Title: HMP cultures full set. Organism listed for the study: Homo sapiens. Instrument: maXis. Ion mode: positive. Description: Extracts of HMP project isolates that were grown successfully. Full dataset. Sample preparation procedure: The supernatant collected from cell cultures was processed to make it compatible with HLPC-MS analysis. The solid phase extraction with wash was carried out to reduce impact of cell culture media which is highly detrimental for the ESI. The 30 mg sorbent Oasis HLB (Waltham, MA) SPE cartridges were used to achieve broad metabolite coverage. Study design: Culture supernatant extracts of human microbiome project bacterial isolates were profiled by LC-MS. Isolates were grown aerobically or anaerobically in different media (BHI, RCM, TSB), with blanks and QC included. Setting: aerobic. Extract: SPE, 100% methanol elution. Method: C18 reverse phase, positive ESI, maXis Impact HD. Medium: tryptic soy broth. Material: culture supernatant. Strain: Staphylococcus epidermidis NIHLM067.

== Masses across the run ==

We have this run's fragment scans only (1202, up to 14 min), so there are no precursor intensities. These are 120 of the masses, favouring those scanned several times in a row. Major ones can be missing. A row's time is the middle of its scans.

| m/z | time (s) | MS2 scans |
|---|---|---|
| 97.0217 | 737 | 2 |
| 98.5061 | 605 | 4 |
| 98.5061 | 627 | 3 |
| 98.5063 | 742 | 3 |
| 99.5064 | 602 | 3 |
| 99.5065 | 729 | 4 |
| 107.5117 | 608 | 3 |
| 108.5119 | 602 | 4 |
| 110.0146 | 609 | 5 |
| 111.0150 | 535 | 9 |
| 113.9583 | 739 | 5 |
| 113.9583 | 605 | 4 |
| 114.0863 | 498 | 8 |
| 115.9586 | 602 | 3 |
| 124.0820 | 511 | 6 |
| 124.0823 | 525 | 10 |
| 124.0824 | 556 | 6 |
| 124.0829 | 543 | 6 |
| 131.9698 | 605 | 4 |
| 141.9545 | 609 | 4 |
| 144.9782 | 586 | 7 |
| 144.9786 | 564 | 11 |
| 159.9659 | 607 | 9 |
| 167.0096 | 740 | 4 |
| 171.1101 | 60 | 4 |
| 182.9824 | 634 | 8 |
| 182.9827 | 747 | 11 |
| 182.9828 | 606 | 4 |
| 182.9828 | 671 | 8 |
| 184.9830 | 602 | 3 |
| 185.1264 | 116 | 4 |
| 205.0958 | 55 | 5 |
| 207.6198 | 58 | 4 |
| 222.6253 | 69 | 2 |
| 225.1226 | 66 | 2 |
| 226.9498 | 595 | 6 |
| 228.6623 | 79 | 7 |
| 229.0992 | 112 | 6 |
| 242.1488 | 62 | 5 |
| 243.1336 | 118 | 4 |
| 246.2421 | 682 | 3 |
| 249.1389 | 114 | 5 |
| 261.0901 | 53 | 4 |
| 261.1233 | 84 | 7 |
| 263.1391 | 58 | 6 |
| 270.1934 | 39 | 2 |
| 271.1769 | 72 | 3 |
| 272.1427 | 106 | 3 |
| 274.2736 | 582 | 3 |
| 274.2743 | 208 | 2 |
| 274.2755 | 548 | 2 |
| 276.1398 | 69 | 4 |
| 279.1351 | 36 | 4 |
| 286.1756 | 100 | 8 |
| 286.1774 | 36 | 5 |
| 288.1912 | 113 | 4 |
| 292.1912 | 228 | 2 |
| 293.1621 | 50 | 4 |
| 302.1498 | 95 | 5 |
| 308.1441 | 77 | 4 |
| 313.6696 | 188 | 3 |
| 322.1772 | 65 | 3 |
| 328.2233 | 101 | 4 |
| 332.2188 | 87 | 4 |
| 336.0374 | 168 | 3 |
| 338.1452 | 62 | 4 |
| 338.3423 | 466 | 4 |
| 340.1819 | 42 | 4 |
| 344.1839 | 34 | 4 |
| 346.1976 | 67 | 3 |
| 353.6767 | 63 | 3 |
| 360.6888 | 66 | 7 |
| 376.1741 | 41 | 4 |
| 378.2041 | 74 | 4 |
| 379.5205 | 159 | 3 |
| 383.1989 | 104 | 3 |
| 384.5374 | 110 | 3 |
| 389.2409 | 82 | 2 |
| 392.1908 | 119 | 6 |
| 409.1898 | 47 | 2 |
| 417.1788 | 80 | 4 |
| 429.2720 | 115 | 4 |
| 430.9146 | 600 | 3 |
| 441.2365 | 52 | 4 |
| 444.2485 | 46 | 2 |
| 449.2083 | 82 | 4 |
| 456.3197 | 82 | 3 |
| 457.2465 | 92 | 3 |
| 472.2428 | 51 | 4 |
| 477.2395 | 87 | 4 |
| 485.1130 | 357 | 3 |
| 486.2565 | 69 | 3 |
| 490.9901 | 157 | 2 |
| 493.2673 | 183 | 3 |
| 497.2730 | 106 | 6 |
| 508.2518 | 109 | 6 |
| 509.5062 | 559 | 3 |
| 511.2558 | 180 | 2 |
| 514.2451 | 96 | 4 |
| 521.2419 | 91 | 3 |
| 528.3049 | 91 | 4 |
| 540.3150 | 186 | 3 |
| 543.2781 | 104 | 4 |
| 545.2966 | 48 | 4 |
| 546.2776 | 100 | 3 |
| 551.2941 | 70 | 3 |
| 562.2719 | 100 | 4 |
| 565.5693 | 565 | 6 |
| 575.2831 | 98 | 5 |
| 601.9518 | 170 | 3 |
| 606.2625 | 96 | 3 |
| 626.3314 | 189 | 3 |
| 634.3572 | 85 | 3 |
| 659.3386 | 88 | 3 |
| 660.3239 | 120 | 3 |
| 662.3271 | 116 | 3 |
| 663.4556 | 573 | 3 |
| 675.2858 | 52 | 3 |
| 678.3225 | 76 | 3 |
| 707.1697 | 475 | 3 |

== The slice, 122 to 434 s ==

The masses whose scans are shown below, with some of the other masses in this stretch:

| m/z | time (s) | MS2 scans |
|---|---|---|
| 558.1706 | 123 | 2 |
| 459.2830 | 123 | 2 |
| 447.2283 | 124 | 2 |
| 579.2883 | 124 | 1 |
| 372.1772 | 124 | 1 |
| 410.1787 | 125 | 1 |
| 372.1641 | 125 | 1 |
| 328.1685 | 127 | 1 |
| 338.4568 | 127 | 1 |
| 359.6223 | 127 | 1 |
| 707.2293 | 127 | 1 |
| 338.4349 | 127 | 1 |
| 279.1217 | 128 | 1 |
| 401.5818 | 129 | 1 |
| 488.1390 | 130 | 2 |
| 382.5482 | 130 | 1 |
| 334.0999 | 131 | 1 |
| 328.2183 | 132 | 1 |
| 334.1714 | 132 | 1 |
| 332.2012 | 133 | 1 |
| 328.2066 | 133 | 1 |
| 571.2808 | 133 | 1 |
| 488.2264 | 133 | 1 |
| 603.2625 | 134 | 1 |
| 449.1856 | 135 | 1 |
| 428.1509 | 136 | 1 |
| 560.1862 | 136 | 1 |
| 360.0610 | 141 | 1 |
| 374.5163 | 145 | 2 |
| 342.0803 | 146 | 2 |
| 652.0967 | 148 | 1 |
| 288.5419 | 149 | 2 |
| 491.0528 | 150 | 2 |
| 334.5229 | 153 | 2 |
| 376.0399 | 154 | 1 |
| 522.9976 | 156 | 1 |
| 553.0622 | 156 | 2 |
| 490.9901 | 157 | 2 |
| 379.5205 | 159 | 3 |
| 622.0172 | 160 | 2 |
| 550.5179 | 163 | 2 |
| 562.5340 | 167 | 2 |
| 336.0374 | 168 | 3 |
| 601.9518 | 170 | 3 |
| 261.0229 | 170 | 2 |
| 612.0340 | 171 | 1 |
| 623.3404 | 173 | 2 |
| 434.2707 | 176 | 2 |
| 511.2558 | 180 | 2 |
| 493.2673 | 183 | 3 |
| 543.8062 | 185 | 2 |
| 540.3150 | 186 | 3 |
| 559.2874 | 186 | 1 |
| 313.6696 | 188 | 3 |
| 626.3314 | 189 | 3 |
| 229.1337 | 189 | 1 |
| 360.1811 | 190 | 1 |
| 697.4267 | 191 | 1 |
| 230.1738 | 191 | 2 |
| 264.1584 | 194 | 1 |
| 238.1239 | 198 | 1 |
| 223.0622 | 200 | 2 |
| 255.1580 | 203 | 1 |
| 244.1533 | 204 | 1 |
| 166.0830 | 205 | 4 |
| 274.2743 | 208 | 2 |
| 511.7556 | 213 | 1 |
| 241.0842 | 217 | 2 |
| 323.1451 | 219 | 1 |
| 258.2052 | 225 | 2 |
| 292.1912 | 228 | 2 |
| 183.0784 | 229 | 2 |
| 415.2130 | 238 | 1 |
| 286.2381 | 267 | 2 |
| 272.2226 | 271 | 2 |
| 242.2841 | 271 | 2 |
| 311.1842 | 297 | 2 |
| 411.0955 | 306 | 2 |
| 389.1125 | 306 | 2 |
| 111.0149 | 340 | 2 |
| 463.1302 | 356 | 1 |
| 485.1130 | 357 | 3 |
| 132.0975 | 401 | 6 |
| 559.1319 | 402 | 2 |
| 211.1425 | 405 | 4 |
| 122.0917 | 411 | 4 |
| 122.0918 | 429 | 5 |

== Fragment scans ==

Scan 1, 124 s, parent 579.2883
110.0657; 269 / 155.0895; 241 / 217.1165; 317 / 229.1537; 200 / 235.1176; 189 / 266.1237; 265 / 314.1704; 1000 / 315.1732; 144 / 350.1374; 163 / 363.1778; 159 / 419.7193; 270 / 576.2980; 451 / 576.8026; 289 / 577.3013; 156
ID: C25H39N8O8+; most likely C25H38N8O8 as [M+H]+. No structure assigned. (p = 0.74).
Peaks:
- 350.1374 C18H22O7+•
- 229.1537 C11H21N2O3+

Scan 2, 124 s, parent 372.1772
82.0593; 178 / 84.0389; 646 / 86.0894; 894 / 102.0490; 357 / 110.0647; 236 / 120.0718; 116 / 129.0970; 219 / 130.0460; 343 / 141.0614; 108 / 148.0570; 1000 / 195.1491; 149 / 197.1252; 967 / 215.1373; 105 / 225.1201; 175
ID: Ion formula probably C16H26N3O7+. Some main peaks are unassigned, so the spectrum may be mixed.

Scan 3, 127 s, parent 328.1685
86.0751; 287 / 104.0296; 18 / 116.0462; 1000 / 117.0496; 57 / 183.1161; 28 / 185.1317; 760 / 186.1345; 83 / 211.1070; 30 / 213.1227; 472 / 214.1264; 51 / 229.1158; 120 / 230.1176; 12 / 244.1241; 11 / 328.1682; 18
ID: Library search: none. Formula candidates: C15H26N3O3S+, score 0.32.

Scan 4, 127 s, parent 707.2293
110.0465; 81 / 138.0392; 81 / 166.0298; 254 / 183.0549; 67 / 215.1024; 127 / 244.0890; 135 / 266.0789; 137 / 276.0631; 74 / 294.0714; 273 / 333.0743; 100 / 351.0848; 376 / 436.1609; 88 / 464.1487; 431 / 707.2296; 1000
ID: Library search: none. Formula candidates: C29H43N2O16S+, score 0.19.

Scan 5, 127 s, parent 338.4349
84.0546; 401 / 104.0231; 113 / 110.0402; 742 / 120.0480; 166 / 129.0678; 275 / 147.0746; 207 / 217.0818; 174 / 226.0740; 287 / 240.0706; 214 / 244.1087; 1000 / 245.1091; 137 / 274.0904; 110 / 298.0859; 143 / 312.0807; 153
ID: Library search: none. No formula scored well. Low-mass fragments fit 84.0546 C3H6N3+.

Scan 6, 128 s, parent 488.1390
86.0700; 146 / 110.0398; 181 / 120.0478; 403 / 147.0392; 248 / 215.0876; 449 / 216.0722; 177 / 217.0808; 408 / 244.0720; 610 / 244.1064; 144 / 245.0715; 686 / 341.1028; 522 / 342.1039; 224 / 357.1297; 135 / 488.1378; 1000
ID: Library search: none. No formula scored well. Low-mass fragments fit 86.0700 C3H8N3+.

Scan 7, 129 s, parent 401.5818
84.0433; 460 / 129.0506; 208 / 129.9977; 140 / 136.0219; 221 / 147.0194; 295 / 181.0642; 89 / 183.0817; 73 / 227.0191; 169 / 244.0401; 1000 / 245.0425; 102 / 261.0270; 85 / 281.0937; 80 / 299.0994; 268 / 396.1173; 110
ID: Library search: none. No formula scored well.

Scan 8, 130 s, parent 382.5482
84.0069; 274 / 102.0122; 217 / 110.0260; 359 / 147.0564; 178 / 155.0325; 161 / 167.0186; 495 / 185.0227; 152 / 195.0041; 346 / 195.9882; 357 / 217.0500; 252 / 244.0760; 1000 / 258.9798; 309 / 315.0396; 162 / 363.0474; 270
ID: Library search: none. No formula scored well. Low-mass fragments fit 84.0069 C3H2NO2+.

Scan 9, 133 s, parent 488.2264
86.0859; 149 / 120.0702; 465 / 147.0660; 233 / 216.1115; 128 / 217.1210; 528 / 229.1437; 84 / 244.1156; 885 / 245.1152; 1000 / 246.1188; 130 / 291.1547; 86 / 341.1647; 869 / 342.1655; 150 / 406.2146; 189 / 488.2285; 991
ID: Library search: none. No formula scored well.

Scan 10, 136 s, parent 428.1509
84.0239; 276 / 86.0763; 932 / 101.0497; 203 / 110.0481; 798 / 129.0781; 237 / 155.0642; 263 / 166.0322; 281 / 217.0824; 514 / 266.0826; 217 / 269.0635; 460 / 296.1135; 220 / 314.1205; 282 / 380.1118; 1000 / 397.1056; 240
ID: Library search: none. No formula scored well. Neutral losses: CH5N to 397.1056.

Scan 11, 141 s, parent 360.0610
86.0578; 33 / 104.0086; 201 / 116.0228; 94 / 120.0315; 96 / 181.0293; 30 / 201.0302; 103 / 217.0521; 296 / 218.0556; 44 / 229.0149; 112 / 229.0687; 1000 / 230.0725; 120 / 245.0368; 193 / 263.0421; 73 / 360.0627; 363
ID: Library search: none. No formula scored well.

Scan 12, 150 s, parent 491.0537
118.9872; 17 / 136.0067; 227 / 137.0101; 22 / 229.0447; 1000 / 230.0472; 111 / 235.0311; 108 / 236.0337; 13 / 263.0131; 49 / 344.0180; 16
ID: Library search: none. Formula candidates: C12H21N4O13P2+, score 0.12.

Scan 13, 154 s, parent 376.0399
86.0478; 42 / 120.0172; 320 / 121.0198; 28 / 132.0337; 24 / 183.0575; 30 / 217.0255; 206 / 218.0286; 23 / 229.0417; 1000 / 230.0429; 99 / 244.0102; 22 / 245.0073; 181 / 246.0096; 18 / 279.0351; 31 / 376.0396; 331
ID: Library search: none. Formula candidates: C16H11FN3O5S+, score 0.46.

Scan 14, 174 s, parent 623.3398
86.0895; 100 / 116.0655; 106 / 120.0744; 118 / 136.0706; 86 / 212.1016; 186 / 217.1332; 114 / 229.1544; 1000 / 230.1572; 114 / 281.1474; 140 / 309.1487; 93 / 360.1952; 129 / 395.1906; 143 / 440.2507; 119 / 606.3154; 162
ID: C29H47N6O9+; most likely C29H46N6O9 as [M+H]+. No structure assigned. (p = 0.74).
Peaks:
- 606.3154 C29H44N5O9+ (NH3 lost)
- 395.1906 C18H27N4O6+
- 360.1952 C12H30N3O9+
- 229.1544 C11H21N2O3+
- 217.1332 C13H17N2O+
- 212.1016 C9H14N3O3+
- 136.0706 C3H10N3O3+

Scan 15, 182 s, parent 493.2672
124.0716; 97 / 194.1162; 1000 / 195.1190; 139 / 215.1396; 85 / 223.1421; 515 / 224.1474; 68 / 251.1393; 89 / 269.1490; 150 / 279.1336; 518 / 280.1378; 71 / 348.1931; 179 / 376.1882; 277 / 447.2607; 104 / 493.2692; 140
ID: C24H37N4O7+; most likely C24H36N4O7 as [M+H]+. No structure assigned. (p = 0.87).
Peaks:
- 493.2692 precursor
- 447.2607 C23H35N4O5+ (CH2O2 lost)
- 279.1336 C14H19N2O4+
- 269.1490 C13H21N2O4+
- 251.1393 C13H19N2O3+
- 223.1421 C12H19N2O2+
- 215.1396 C10H19N2O3+
- 194.1162 C11H16NO2+

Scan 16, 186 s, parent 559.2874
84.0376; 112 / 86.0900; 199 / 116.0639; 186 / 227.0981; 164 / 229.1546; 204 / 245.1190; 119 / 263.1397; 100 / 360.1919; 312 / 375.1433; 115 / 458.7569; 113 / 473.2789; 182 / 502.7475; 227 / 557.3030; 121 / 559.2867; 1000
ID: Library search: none. No formula scored well.

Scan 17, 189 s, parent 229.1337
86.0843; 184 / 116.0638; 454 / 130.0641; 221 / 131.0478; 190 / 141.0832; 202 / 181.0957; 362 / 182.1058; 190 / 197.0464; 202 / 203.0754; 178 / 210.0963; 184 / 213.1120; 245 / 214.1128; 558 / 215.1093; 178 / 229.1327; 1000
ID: Ion formula probably C14H17N2O+.

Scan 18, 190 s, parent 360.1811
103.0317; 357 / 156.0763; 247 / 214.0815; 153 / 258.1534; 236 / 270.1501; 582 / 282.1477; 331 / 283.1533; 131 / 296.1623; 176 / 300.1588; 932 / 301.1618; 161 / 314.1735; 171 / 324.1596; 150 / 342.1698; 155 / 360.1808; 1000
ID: C20H26NO5+; most likely C20H25NO5 as [M+H]+. No structure assigned. (p = 0.77).
Peaks:
- 360.1808 precursor
- 342.1698 C20H24NO4+ (H2O lost)
- 324.1596 C20H22NO3+ (2 H2O lost)
- 314.1735 C19H24NO3+ (CH2O2 lost)
- 300.1588 C18H22NO3+ (C2H4O2 lost)
- 296.1623 C19H22NO2+ (CH2O2 + H2O lost)
- 282.1477 C18H20NO2+ (C2H6O3 lost)
- 270.1501 C17H20NO2+ (C3H6O3 lost)
- 214.0815 C10H14O5+•

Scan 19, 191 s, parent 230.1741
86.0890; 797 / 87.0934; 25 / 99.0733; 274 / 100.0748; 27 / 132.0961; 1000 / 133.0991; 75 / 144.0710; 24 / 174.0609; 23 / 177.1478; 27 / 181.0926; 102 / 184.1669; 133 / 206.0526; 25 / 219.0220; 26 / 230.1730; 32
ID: Composition C12H24NO3+; not identified further. This scan alone may not settle the call. Some main peaks are unassigned, so the spectrum may be mixed.

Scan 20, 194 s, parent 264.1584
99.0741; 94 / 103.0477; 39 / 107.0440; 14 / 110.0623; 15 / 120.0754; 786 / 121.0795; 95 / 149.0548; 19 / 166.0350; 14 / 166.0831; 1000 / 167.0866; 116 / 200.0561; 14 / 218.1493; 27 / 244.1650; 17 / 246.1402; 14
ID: Composition C15H22NO3+; not identified further. This scan alone may not settle the call. Some main peaks are unassigned, so the spectrum may be mixed.

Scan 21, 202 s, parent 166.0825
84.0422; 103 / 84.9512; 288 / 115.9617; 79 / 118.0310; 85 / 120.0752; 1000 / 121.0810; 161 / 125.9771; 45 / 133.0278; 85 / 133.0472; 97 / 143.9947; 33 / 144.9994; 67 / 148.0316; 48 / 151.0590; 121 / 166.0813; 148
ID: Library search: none. Formula candidates: C4H12N3O4+, score 0.20.

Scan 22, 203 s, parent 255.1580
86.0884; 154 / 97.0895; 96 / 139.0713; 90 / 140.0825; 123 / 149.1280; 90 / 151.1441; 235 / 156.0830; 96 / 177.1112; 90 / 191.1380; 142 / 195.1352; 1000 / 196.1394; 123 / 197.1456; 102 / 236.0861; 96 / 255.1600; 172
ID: Ion formula probably C14H23O4+. This scan alone may not settle the call. Some main peaks are unassigned, so the spectrum may be mixed.

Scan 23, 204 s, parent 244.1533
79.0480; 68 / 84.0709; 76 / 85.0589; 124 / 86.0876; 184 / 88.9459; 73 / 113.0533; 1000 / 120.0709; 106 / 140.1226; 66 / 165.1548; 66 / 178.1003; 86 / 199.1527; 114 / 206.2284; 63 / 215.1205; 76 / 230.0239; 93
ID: Ion formula probably C12H22NO4+. This scan alone may not settle the call. Some main peaks are unassigned, so the spectrum may be mixed.

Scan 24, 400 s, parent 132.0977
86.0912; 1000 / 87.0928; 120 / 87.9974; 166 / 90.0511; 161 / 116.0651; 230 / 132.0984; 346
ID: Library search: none. No formula scored well. Neutral losses: C3H6 to 90.0511, CH2O2 to 86.0912.

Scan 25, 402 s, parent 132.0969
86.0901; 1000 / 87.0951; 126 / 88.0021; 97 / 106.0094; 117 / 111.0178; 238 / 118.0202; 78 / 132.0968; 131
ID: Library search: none. No formula scored well. Neutral losses: CH2O2 to 86.0901.

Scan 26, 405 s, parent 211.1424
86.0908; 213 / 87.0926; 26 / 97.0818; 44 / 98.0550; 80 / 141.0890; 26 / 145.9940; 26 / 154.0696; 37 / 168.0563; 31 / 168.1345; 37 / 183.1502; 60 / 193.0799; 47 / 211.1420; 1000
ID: Ion formula probably C11H19N2O2+. This scan alone may not settle the call.

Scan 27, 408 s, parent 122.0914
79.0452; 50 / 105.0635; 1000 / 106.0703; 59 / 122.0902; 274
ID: Ion formula probably C3H12N3O2+. This scan alone may not settle the call.

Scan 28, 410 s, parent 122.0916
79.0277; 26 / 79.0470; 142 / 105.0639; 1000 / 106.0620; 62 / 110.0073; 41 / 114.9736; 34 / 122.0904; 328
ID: Ion formula probably C3H12N3O2+. This scan alone may not settle the call.

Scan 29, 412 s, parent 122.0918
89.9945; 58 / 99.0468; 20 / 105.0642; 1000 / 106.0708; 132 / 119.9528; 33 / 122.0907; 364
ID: Ion formula probably C3H12N3O2+. This scan alone may not settle the call.

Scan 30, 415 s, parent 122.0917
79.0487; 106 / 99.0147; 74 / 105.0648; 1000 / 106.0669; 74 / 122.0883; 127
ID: C3H12N3O2+; most likely C3H11N3O2 as [M+H]+. No structure assigned. This scan alone may not settle the call. (p = 0.81).
Peaks:
- 105.0648 C3H9N2O2+ (NH3 lost)

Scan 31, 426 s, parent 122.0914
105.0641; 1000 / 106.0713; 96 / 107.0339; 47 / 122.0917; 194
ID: Ion formula probably C3H12N3O2+. This scan alone may not settle the call.

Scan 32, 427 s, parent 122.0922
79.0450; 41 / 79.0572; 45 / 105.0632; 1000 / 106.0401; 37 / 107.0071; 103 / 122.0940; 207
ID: Ion formula probably C3H12N3O2+. This scan alone may not settle the call.

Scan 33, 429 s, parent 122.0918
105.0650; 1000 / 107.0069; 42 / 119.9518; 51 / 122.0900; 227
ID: Ion formula probably C3H12N3O2+. This scan alone may not settle the call. (p = 0.85).
Peaks:
- 105.0650 C3H9N2O2+ (NH3 lost)

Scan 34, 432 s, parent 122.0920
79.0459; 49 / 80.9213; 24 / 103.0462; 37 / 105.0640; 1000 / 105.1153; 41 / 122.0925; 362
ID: Ion formula probably C3H12N3O2+. This scan alone may not settle the call.

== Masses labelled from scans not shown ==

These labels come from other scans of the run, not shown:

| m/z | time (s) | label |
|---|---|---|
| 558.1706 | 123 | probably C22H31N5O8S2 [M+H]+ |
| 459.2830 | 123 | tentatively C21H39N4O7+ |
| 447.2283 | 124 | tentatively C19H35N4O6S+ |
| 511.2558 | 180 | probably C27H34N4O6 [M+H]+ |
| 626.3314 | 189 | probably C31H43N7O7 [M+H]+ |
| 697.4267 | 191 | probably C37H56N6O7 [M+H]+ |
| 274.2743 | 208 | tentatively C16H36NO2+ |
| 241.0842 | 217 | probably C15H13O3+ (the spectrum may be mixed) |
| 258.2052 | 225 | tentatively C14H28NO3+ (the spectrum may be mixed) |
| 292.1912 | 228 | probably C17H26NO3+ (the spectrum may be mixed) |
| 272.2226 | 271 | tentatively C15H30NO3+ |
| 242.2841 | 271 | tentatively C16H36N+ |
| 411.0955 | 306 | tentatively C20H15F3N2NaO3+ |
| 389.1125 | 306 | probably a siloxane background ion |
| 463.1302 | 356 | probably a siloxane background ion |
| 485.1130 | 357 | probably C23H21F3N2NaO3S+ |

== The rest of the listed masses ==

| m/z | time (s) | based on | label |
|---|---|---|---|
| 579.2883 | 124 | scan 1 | probably C25H38N8O8 [M+H]+ |
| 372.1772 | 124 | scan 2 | tentatively C16H26N3O7+ (the spectrum may be mixed) |
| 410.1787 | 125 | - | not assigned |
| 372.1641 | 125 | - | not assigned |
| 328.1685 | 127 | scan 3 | not assigned |
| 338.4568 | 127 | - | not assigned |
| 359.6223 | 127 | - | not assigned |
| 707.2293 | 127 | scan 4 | not assigned |
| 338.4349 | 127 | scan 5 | not assigned |
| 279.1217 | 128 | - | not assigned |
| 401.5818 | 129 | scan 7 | not assigned |
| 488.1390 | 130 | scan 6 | not assigned |
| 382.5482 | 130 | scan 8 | not assigned |
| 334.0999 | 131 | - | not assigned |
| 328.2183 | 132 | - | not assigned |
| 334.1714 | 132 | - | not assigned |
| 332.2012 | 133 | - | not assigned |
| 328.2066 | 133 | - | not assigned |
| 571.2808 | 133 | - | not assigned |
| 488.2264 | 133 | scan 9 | not assigned |
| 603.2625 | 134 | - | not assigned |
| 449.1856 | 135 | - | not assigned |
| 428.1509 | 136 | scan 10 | not assigned |
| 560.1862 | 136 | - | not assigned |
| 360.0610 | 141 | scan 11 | not assigned |
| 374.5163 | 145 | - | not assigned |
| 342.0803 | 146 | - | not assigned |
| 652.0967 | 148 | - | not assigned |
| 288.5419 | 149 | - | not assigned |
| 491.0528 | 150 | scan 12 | not assigned |
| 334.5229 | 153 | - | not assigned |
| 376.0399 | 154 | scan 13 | not assigned |
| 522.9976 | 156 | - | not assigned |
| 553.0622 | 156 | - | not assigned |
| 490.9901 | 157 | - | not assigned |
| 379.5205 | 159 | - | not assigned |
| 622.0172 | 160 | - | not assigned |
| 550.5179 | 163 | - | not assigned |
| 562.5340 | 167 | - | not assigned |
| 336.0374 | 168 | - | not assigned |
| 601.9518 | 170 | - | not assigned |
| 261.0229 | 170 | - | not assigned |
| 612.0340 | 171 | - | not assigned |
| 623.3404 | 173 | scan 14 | probably C29H46N6O9 [M+H]+ |
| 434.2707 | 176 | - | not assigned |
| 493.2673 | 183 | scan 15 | probably C24H36N4O7 [M+H]+ |
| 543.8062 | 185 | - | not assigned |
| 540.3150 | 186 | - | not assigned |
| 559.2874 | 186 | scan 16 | not assigned |
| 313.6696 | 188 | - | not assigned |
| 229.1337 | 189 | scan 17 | tentatively C14H17N2O+ |
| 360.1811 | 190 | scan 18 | probably C20H25NO5 [M+H]+ |
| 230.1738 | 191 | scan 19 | probably C12H24NO3+ (the spectrum may be mixed) |
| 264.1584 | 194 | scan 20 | probably C15H22NO3+ (the spectrum may be mixed) |
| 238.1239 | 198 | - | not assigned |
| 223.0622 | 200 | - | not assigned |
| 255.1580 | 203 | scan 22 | tentatively C14H23O4+ (the spectrum may be mixed) |
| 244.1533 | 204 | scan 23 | tentatively C12H22NO4+ (the spectrum may be mixed) |
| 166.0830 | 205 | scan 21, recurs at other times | not assigned (perhaps background, or a peak's tail) |
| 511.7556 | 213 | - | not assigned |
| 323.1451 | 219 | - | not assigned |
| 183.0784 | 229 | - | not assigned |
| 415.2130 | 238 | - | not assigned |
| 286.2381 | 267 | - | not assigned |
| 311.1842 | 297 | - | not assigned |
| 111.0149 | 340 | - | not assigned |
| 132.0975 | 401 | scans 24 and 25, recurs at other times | not assigned (perhaps background, or a peak's tail) |
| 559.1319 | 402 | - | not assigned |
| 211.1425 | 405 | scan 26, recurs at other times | tentatively C11H19N2O2+ (perhaps background, or a peak's tail) |
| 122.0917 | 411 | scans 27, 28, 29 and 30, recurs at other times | probably C3H11N3O2 [M+H]+ (perhaps background, or a peak's tail) |
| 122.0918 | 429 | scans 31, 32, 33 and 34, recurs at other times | tentatively C3H12N3O2+ (perhaps background, or a peak's tail) |